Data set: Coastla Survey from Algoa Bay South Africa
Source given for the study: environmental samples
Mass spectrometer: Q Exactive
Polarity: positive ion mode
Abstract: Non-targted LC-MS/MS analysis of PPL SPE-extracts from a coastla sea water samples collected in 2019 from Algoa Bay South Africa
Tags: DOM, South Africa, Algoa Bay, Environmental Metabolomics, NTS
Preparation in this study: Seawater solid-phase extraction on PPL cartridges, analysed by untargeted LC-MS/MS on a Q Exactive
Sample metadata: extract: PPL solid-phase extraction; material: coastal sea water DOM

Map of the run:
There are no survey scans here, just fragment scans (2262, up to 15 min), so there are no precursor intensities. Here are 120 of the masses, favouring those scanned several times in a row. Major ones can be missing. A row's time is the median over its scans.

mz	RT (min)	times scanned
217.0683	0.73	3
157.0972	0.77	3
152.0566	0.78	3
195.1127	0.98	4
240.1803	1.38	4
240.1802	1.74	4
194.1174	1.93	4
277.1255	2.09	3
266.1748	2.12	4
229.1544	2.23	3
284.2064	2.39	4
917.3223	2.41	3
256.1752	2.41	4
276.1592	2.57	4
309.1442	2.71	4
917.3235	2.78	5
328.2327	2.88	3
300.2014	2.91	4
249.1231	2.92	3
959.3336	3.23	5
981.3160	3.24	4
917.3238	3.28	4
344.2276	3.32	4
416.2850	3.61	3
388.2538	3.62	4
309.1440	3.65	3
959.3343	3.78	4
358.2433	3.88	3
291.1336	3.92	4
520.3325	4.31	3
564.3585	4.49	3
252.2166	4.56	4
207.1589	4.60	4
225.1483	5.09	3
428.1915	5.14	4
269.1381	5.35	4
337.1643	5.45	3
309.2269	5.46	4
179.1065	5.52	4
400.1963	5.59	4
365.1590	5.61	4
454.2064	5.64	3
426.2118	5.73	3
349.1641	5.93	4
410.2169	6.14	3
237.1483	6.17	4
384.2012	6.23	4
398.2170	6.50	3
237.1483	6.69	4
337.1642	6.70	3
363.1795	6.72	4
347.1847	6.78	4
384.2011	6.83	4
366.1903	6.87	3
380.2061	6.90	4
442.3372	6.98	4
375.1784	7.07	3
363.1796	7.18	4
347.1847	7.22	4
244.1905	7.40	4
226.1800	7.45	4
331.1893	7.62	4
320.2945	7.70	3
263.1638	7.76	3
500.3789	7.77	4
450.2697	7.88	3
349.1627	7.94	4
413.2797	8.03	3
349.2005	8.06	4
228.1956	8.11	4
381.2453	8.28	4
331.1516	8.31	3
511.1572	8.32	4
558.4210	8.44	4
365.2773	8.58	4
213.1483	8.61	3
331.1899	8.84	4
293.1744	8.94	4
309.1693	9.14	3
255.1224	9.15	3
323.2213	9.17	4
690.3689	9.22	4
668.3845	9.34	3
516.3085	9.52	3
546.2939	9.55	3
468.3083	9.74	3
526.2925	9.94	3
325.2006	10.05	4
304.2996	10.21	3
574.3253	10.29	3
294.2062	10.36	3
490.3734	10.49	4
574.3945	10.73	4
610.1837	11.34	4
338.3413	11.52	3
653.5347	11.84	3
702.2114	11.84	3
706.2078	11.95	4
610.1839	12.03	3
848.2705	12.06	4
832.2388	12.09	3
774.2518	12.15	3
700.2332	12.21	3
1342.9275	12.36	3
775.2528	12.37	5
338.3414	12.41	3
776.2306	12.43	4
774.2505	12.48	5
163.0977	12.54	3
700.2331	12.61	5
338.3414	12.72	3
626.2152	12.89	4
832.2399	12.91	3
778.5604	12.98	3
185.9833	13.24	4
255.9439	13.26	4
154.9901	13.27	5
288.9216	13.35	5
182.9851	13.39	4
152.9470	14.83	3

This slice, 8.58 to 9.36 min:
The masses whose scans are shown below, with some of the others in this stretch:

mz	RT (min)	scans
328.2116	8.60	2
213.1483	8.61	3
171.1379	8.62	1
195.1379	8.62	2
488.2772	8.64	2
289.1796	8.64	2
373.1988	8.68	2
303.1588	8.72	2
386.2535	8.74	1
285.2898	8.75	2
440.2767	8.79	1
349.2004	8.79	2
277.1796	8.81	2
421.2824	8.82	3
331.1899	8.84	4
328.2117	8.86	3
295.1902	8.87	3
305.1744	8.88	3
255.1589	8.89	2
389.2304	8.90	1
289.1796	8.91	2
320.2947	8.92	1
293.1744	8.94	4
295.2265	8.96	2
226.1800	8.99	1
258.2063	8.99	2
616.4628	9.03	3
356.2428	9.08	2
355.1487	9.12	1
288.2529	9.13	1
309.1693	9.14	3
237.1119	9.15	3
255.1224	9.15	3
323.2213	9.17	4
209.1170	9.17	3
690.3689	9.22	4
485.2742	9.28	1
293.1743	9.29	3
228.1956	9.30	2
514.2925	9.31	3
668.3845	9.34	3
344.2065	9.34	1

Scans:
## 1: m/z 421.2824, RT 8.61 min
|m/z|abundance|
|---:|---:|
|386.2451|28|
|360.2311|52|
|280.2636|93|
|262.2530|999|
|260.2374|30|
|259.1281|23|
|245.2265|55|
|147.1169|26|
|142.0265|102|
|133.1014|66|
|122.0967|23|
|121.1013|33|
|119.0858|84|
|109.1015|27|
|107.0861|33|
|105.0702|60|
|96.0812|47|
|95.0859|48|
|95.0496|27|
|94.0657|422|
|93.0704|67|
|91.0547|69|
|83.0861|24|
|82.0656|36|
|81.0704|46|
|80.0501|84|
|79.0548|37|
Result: Ion C20H42N2O5P+, likely [M+H]+ of C20H41N2O5P; structure open. (p = 0.98).
Peak assignments: m/z 360.2311 C18H35NO4P+; m/z 280.2636 C18H34NO+; m/z 262.2530 C18H32N+; m/z 245.2265 C18H29+; m/z 142.0265 C2H9NO4P+; m/z 133.1014 C10H13+; m/z 119.0858 C9H11+; m/z 105.0702 C8H9+; m/z 96.0812 C6H10N+; m/z 95.0859 C7H11+; m/z 94.0657 C6H8N+; m/z 93.0704 C7H9+; m/z 91.0547 C7H7+; m/z 81.0704 C6H9+; m/z 80.0501 C5H6N+
Possible structures for C20H41N2O5P [M+H]+ (probability): CCCCCCCCCC=CCCC=CC(O)C(N)COP(=O)(O)OCCN (in silico) 16%; none of these 84%

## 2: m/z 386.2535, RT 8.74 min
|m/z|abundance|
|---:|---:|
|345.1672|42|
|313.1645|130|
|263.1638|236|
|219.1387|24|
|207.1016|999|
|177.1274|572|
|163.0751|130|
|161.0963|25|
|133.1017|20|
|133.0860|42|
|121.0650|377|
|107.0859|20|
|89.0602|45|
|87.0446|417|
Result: [M+NH4]+ of C20H32O6, probably Cc1cc(CCC(=O)OCCOCCOCCO)cc(C(C)(C)C)c1O. (p = 0.79). Likely class: Benzene and substituted derivatives.
Peak assignments: m/z 313.1645 C16H25O6+ (piece *c1cc(CCC(=O)OCCOCCOCCO)cc(C)c1O); m/z 207.1016 C12H15O3+; m/z 177.1274 C12H17O+ (piece *Cc1cc(C)c(O)c(C(C)(C)C)c1); m/z 163.0751 C10H11O2+; m/z 133.0860 C6H13O3+ (piece *CCOCCOCCO); m/z 121.0650 C8H9O+; m/z 89.0602 C4H9O2+ (piece *CCOCCO); m/z 87.0446 C4H7O2+
Possible structures for C20H32O6 [M+NH4]+ (probability): Cc1cc(CCC(=O)OCCOCCOCCO)cc(C(C)(C)C)c1O 79%; none of these 21%

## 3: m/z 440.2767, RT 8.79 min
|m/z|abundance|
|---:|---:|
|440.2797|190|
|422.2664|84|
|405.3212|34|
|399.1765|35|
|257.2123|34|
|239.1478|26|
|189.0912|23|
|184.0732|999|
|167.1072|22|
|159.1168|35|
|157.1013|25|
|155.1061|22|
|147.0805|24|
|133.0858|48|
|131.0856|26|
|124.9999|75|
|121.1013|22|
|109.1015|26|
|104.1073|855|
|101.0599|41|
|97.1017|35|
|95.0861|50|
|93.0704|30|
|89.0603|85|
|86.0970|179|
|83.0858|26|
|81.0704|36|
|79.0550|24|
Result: Fragments are those of a lysophosphatidylcholine. Mass fits LPC 12:0, C20H42NO7P, as [M+H]+.
Peak assignments: m/z 440.2797 precursor; m/z 422.2664 C20H41NO6P+; m/z 184.0732 C5H15NO4P+; m/z 133.0858 C6H13O3+; m/z 124.9999 C2H6O4P+; m/z 104.1073 C5H14NO+; m/z 101.0599 C5H9O2+; m/z 95.0861 C7H11+; m/z 89.0603 C4H9O2+; m/z 86.0970 C5H12N+

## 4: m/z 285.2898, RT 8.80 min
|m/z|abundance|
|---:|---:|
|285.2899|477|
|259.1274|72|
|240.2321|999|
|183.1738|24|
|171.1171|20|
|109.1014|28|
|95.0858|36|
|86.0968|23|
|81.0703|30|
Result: Likely N-[3-(Dimethylamino)propyl]dodecanamide, CCCCCCCCCCCC(=O)NCCCN(C)C or a close isomer (C17H36N2O, [M+H]+). (p = 0.74).
Peak assignments: m/z 285.2899 precursor; m/z 240.2321 C15H30NO+

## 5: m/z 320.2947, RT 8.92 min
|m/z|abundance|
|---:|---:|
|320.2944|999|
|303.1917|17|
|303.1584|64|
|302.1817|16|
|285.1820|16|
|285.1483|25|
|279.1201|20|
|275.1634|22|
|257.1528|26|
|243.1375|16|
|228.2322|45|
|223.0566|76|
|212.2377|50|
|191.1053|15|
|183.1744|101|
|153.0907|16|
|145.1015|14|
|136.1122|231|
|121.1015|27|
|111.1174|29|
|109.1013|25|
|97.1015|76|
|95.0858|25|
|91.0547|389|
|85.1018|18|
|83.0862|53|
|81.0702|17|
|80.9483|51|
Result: Ion C21H38NO+, likely [M]+ of C21H38NO; structure open. (p = 0.74). Likely class: Benzene and substituted derivatives.
Peak assignments: m/z 320.2944 precursor; m/z 228.2322 C14H30NO+; m/z 212.2377 C14H30N+; m/z 183.1744 C12H23O+; m/z 136.1122 C9H14N+; m/z 121.1015 C9H13+; m/z 111.1174 C8H15+; m/z 109.1013 C8H13+; m/z 97.1015 C7H13+; m/z 95.0858 C7H11+; m/z 91.0547 C7H7+; m/z 85.1018 C6H13+; m/z 83.0862 C6H11+; m/z 81.0702 C6H9+

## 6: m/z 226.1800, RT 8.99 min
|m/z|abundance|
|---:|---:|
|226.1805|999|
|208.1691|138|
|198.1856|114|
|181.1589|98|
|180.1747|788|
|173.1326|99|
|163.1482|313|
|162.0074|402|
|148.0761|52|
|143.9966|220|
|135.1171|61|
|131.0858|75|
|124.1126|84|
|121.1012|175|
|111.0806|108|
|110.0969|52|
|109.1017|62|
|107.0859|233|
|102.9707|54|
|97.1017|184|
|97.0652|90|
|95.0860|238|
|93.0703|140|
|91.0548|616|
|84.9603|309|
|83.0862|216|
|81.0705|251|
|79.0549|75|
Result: Ion formula C13H24NO2+; adduct and structure open. (p = 1.00).
Peak assignments: m/z 226.1805 precursor; m/z 198.1856 C12H24NO+; m/z 181.1589 C12H21O+; m/z 180.1747 C12H22N+; m/z 173.1326 C13H17+; m/z 163.1482 C12H19+; m/z 135.1171 C10H15+; m/z 131.0858 C10H11+; m/z 124.1126 C8H14N+; m/z 121.1012 C9H13+; m/z 111.0806 C7H11O+; m/z 110.0969 C7H12N+; m/z 109.1017 C8H13+; m/z 107.0859 C8H11+; m/z 97.1017 C7H13+; m/z 97.0652 C6H9O+; m/z 95.0860 C7H11+; m/z 93.0703 C7H9+; m/z 91.0548 C7H7+; m/z 83.0862 C6H11+; m/z 81.0705 C6H9+; m/z 79.0549 C6H7+

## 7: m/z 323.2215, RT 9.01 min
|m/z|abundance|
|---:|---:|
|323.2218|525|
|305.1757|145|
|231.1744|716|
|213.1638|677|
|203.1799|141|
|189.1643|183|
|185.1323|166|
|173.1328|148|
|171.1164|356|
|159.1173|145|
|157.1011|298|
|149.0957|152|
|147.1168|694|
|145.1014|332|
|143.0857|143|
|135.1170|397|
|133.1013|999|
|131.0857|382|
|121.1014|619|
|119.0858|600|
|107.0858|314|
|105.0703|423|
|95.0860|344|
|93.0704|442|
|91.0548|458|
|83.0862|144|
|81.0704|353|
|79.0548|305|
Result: Ion formula C19H31O4+; adduct and structure open. (p = 1.00).
Peak assignments: m/z 323.2218 precursor; m/z 231.1744 C16H23O+; m/z 213.1638 C16H21+; m/z 203.1799 C15H23+; m/z 189.1643 C14H21+; m/z 173.1328 C13H17+; m/z 171.1164 C13H15+; m/z 159.1173 C12H15+; m/z 157.1011 C12H13+; m/z 149.0957 C10H13O+; m/z 147.1168 C11H15+; m/z 145.1014 C11H13+; m/z 143.0857 C11H11+; m/z 135.1170 C10H15+; m/z 133.1013 C10H13+; m/z 131.0857 C10H11+; m/z 121.1014 C9H13+; m/z 119.0858 C9H11+; m/z 107.0858 C8H11+; m/z 105.0703 C8H9+; m/z 95.0860 C7H11+; m/z 93.0704 C7H9+; m/z 91.0548 C7H7+; m/z 83.0862 C6H11+; m/z 81.0704 C6H9+; m/z 79.0548 C6H7+

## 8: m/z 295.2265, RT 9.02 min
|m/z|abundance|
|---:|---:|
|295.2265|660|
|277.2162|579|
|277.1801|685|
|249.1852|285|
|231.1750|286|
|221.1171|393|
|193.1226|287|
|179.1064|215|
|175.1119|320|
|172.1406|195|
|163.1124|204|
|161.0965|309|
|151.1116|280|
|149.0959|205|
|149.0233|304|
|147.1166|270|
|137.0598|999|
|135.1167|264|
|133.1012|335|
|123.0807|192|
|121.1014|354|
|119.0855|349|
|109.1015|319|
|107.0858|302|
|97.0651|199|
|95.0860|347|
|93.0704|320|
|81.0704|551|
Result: Ion formula C18H31O3+; adduct and structure open. (p = 1.00).
Peak assignments: m/z 295.2265 precursor; m/z 277.2162 C18H29O2+; m/z 249.1852 C16H25O2+; m/z 231.1750 C16H23O+; m/z 193.1226 C12H17O2+; m/z 179.1064 C11H15O2+; m/z 163.1124 C11H15O+; m/z 161.0965 C11H13O+; m/z 151.1116 C10H15O+; m/z 149.0959 C10H13O+; m/z 147.1166 C11H15+; m/z 137.0598 C8H9O2+; m/z 135.1167 C10H15+; m/z 133.1012 C10H13+; m/z 123.0807 C8H11O+; m/z 121.1014 C9H13+; m/z 119.0855 C9H11+; m/z 109.1015 C8H13+; m/z 107.0858 C8H11+; m/z 97.0651 C6H9O+; m/z 95.0860 C7H11+; m/z 93.0704 C7H9+; m/z 81.0704 C6H9+

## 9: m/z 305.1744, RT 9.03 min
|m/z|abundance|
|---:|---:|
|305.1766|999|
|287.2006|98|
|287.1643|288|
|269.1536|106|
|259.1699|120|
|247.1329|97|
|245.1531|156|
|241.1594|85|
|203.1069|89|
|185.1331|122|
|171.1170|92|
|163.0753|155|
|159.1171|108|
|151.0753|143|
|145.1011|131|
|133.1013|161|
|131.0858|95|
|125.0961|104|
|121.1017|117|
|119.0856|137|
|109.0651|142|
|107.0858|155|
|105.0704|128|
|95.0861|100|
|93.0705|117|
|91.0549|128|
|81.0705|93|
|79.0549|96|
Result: Ion formula C18H25O4+; adduct and structure open. (p = 1.00).
Peak assignments: m/z 305.1766 precursor; m/z 287.1643 C18H23O3+; m/z 269.1536 C18H21O2+; m/z 259.1699 C17H23O2+; m/z 247.1329 C15H19O3+; m/z 241.1594 C17H21O+; m/z 203.1069 C13H15O2+; m/z 185.1331 C14H17+; m/z 171.1170 C13H15+; m/z 163.0753 C10H11O2+; m/z 159.1171 C12H15+; m/z 151.0753 C9H11O2+; m/z 145.1011 C11H13+; m/z 133.1013 C10H13+; m/z 131.0858 C10H11+; m/z 125.0961 C8H13O+; m/z 121.1017 C9H13+; m/z 119.0856 C9H11+; m/z 109.0651 C7H9O+; m/z 107.0858 C8H11+; m/z 105.0704 C8H9+; m/z 95.0861 C7H11+; m/z 93.0705 C7H9+; m/z 91.0549 C7H7+; m/z 81.0705 C6H9+; m/z 79.0549 C6H7+

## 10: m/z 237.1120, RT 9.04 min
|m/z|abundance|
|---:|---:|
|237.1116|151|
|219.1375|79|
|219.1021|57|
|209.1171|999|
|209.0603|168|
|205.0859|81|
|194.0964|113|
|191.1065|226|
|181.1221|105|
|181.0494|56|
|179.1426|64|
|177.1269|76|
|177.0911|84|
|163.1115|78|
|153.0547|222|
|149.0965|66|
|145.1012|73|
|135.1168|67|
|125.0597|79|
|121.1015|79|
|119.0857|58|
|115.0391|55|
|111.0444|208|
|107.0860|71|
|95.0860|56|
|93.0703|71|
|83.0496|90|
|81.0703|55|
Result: Ion formula C13H17O4+; adduct and structure open. (p = 0.99).
Peak assignments: m/z 237.1116 precursor; m/z 219.1021 C13H15O3+; m/z 209.1171 C12H17O3+; m/z 205.0859 C12H13O3+; m/z 191.1065 C12H15O2+; m/z 181.1221 C11H17O2+; m/z 181.0494 C9H9O4+; m/z 177.0911 C11H13O2+; m/z 163.1115 C11H15O+; m/z 153.0547 C8H9O3+; m/z 149.0965 C10H13O+; m/z 145.1012 C11H13+; m/z 135.1168 C10H15+; m/z 125.0597 C7H9O2+; m/z 121.1015 C9H13+; m/z 119.0857 C9H11+; m/z 115.0391 C5H7O3+; m/z 111.0444 C6H7O2+; m/z 107.0860 C8H11+; m/z 95.0860 C7H11+; m/z 93.0703 C7H9+; m/z 83.0496 C5H7O+; m/z 81.0703 C6H9+

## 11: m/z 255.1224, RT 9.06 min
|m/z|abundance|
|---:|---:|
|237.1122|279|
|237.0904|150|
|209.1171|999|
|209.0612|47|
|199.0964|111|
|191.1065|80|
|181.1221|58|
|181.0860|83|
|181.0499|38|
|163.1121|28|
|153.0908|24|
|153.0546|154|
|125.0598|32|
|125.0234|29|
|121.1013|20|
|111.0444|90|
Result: Ion formula C13H19O5+; adduct and structure open. (p = 1.00).
Peak assignments: m/z 237.1122 C13H17O4+; m/z 209.1171 C12H17O3+; m/z 199.0964 C10H15O4+; m/z 191.1065 C12H15O2+; m/z 181.1221 C11H17O2+; m/z 181.0860 C10H13O3+; m/z 153.0546 C8H9O3+; m/z 111.0444 C6H7O2+

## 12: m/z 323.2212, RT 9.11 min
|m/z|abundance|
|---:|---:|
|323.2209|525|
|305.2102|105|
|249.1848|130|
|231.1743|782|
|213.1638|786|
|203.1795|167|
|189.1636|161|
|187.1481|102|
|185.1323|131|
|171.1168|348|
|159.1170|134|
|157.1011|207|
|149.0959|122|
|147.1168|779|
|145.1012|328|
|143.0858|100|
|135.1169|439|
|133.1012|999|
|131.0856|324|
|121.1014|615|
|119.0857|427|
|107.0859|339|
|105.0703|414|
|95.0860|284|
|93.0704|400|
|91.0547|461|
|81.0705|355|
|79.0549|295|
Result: Ion formula C19H31O4+; adduct and structure open. (p = 1.00).
Peak assignments: m/z 323.2209 precursor; m/z 249.1848 C16H25O2+; m/z 231.1743 C16H23O+; m/z 213.1638 C16H21+; m/z 203.1795 C15H23+; m/z 189.1636 C14H21+; m/z 187.1481 C14H19+; m/z 171.1168 C13H15+; m/z 159.1170 C12H15+; m/z 157.1011 C12H13+; m/z 149.0959 C10H13O+; m/z 147.1168 C11H15+; m/z 145.1012 C11H13+; m/z 143.0858 C11H11+; m/z 135.1169 C10H15+; m/z 133.1012 C10H13+; m/z 131.0856 C10H11+; m/z 121.1014 C9H13+; m/z 119.0857 C9H11+; m/z 107.0859 C8H11+; m/z 105.0703 C8H9+; m/z 95.0860 C7H11+; m/z 93.0704 C7H9+; m/z 91.0547 C7H7+; m/z 81.0705 C6H9+; m/z 79.0549 C6H7+

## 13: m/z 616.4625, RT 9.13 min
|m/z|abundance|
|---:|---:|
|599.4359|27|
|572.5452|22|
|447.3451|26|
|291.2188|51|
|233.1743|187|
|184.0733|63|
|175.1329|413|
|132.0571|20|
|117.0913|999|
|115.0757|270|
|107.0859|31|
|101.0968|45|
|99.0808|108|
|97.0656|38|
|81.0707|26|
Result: PPG (10), CC(O)COC(C)COC(C)COC(C)COC(C)COC(C)COC(C)COC(C)COC(C)COC(C)CO or a close isomer (C30H62O11, [M+NH4]+). (p = 0.94). Likely class: Organooxygen compounds.
Peak assignments: m/z 175.1329 C9H19O3+; m/z 117.0913 C6H13O2+; m/z 115.0757 C6H11O2+; m/z 101.0968 C6H13O+; m/z 99.0808 C6H11O+
Possible structures for C30H62O11 [M+NH4]+ (probability): PPG (10), CC(O)COC(C)COC(C)COC(C)COC(C)COC(C)COC(C)COC(C)COC(C)COC(C)CO 48%; CC(O)COC(C)COC(C)COC(C)COC(C)COCC(C)OCC(C)OCC(C)OCC(C)OCC(C)O 10%; none of these 42%

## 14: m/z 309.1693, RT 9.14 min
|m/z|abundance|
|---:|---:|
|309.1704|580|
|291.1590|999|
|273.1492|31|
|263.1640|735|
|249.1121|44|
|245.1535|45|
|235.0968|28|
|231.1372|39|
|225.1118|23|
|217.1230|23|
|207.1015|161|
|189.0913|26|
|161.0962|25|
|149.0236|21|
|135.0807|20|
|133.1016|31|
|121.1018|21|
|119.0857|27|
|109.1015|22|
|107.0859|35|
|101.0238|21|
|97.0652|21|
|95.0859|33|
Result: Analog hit: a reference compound | CC(C(=O)O)=C1CCC2(C)CCC(O)C(C)C2C1=O | [M+H]+ | delta +42.0106 | +C2H2O. Ion C17H25O5+, neutral C17H24O5. The link is tentative.
Peak assignments: m/z 309.1704 precursor; m/z 291.1590 C17H23O4+; m/z 273.1492 C17H21O3+; m/z 263.1640 C16H23O3+; m/z 245.1535 C16H21O2+; m/z 217.1230 C14H17O2+; m/z 189.0913 C12H13O2+; m/z 161.0962 C11H13O+; m/z 135.0807 C9H11O+; m/z 133.1016 C10H13+; m/z 121.1018 C9H13+; m/z 119.0857 C9H11+; m/z 109.1015 C8H13+; m/z 107.0859 C8H11+; m/z 97.0652 C6H9O+; m/z 95.0859 C7H11+

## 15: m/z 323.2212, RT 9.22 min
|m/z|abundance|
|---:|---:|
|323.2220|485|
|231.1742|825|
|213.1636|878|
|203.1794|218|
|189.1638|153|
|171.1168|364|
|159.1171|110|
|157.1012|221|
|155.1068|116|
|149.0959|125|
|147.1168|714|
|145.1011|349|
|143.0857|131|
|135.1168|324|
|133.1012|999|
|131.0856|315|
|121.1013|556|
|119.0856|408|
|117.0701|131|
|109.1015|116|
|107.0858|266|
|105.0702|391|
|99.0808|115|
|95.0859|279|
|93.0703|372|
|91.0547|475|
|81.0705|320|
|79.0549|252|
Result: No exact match. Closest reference: Dihydrotestosterone, CC12CCC3C(CCC4CC(=O)CCC43C)C1CCC2O ([M+H]+ 291.2319), shifted by +31.9898 (+O2). That gives C19H30O4 ([M+H]+). The link is tentative.
Peak assignments: m/z 323.2220 precursor; m/z 213.1636 C16H21+; m/z 203.1794 C15H23+; m/z 189.1638 C14H21+; m/z 171.1168 C13H15+; m/z 159.1171 C12H15+; m/z 157.1012 C12H13+; m/z 155.1068 C9H15O2+; m/z 147.1168 C11H15+; m/z 145.1011 C11H13+; m/z 143.0857 C11H11+; m/z 135.1168 C10H15+; m/z 133.1012 C10H13+; m/z 131.0856 C10H11+; m/z 121.1013 C9H13+; m/z 119.0856 C9H11+; m/z 117.0701 C9H9+; m/z 109.1015 C8H13+; m/z 107.0858 C8H11+; m/z 105.0702 C8H9+; m/z 99.0808 C6H11O+; m/z 95.0859 C7H11+; m/z 93.0703 C7H9+; m/z 91.0547 C7H7+; m/z 81.0705 C6H9+; m/z 79.0549 C6H7+

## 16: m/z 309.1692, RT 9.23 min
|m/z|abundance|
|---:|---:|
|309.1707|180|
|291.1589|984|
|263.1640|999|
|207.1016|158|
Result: Level 3: related to the [M+H]+ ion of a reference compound, CC(C(=O)O)=C1CCC2(C)CCC(O)C(C)C2C1=O, with +C2H2O (+42.0106 Da). Ion C17H25O5+, neutral C17H24O5. The scaffold is a hypothesis.
Peak assignments: m/z 309.1707 precursor; m/z 291.1589 C17H23O4+; m/z 263.1640 C16H23O3+

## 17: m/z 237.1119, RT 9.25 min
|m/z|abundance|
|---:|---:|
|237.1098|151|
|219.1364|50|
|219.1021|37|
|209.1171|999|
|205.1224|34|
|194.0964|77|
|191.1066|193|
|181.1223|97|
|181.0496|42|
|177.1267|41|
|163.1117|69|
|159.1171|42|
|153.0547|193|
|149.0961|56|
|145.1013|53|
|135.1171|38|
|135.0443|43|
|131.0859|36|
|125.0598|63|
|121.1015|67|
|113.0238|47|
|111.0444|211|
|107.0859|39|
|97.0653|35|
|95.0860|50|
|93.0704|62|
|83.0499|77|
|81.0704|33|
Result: Ion formula C13H17O4+; adduct and structure open. (p = 0.99).
Peak assignments: m/z 209.1171 C12H17O3+; m/z 191.1066 C12H15O2+; m/z 181.1223 C11H17O2+; m/z 181.0496 C9H9O4+; m/z 163.1117 C11H15O+; m/z 159.1171 C12H15+; m/z 153.0547 C8H9O3+; m/z 149.0961 C10H13O+; m/z 145.1013 C11H13+; m/z 135.0443 C8H7O2+; m/z 125.0598 C7H9O2+; m/z 121.1015 C9H13+; m/z 113.0238 C5H5O3+; m/z 111.0444 C6H7O2+; m/z 95.0860 C7H11+; m/z 93.0704 C7H9+; m/z 83.0499 C5H7O+

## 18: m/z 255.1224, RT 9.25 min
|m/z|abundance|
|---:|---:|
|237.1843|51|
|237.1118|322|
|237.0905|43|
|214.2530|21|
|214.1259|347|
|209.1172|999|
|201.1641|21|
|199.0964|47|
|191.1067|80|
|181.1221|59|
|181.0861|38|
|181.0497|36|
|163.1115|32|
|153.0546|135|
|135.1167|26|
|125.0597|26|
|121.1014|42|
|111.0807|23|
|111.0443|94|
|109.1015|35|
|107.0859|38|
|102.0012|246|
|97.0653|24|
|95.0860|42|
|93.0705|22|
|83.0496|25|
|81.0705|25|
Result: Ion C13H19O5+, likely [M+H]+ of C13H18O5; structure open. (p = 0.90).
Peak assignments: m/z 209.1172 C12H17O3+; m/z 199.0964 C10H15O4+; m/z 191.1067 C12H15O2+; m/z 181.1221 C11H17O2+; m/z 153.0546 C8H9O3+; m/z 121.1014 C9H13+; m/z 111.0443 C6H7O2+; m/z 95.0860 C7H11+

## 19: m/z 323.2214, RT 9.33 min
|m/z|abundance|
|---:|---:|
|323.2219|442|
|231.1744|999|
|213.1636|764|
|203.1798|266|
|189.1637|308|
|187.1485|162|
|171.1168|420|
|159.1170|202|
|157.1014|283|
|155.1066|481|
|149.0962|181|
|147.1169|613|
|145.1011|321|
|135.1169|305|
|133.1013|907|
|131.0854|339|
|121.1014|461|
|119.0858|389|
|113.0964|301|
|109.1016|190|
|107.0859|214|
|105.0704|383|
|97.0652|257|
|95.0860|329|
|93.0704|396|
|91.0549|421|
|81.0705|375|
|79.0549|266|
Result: Ion formula C19H31O4+; adduct and structure open. (p = 1.00).
Peak assignments: m/z 323.2219 precursor; m/z 231.1744 C16H23O+; m/z 213.1636 C16H21+; m/z 203.1798 C15H23+; m/z 189.1637 C14H21+; m/z 187.1485 C14H19+; m/z 171.1168 C13H15+; m/z 159.1170 C12H15+; m/z 157.1014 C12H13+; m/z 155.1066 C9H15O2+; m/z 149.0962 C10H13O+; m/z 147.1169 C11H15+; m/z 145.1011 C11H13+; m/z 135.1169 C10H15+; m/z 133.1013 C10H13+; m/z 131.0854 C10H11+; m/z 121.1014 C9H13+; m/z 119.0858 C9H11+; m/z 113.0964 C7H13O+; m/z 109.1016 C8H13+; m/z 107.0859 C8H11+; m/z 105.0704 C8H9+; m/z 97.0652 C6H9O+; m/z 95.0860 C7H11+; m/z 93.0704 C7H9+; m/z 91.0549 C7H7+; m/z 81.0705 C6H9+; m/z 79.0549 C6H7+

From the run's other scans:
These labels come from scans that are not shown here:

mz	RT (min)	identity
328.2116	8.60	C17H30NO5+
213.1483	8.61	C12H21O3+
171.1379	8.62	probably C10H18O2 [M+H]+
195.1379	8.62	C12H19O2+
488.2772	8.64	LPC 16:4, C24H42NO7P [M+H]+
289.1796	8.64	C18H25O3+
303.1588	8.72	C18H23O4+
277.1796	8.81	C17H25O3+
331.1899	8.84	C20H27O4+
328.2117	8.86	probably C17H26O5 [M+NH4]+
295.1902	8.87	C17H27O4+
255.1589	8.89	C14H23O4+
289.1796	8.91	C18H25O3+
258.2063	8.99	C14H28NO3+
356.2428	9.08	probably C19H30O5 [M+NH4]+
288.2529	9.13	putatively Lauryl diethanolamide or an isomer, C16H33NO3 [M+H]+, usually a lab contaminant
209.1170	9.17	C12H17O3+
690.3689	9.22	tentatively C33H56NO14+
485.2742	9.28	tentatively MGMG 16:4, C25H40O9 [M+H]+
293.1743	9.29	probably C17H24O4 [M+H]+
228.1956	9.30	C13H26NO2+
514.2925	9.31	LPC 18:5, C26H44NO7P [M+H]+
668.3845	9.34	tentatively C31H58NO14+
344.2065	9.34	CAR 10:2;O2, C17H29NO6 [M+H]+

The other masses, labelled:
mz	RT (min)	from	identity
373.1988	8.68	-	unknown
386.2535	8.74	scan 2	likely Cc1cc(CCC(=O)OCCOCCOCCO)cc(C(C)(C)C)c1O, C20H32O6 [M+NH4]+, usually a lab contaminant
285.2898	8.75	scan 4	likely N-[3-(Dimethylamino)propyl]dodecanamide or an isomer, C17H36N2O [M+H]+, usually a lab contaminant
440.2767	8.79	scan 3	LPC 12:0, C20H42NO7P [M+H]+
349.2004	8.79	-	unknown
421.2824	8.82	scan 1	probably C20H41N2O5P [M+H]+
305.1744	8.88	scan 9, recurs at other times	C18H25O4+ (perhaps background, or a peak's tail)
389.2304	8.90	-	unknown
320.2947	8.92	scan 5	probably C21H38NO [M]+
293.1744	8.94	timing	probably [M+H-H2O]+ of the molecule that gives 328.2117 (C17H26O5)
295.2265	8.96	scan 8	C18H31O3+
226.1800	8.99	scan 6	C13H24NO2+
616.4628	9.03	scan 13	PPG (10) or an isomer, C30H62O11 [M+NH4]+, usually a lab contaminant
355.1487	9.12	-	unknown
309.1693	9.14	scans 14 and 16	probably C17H24O5 [M+H]+
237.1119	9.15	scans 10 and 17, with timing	probably [M+H-H2O]+ of the molecule that gives 255.1224 (C13H18O5)
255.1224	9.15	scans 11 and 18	probably C13H18O5 [M+H]+
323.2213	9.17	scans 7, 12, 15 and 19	probably C19H30O4 [M+H]+

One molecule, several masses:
- At 8.86 min, 2 masses probably come from one molecule, C17H26O5: 328.2117 [M+NH4]+ and 293.1744 [M+H-H2O]+.
- At 9.15 min, 2 masses probably come from one molecule, C13H18O5: 255.1224 [M+H]+ and 237.1119 [M+H-H2O]+.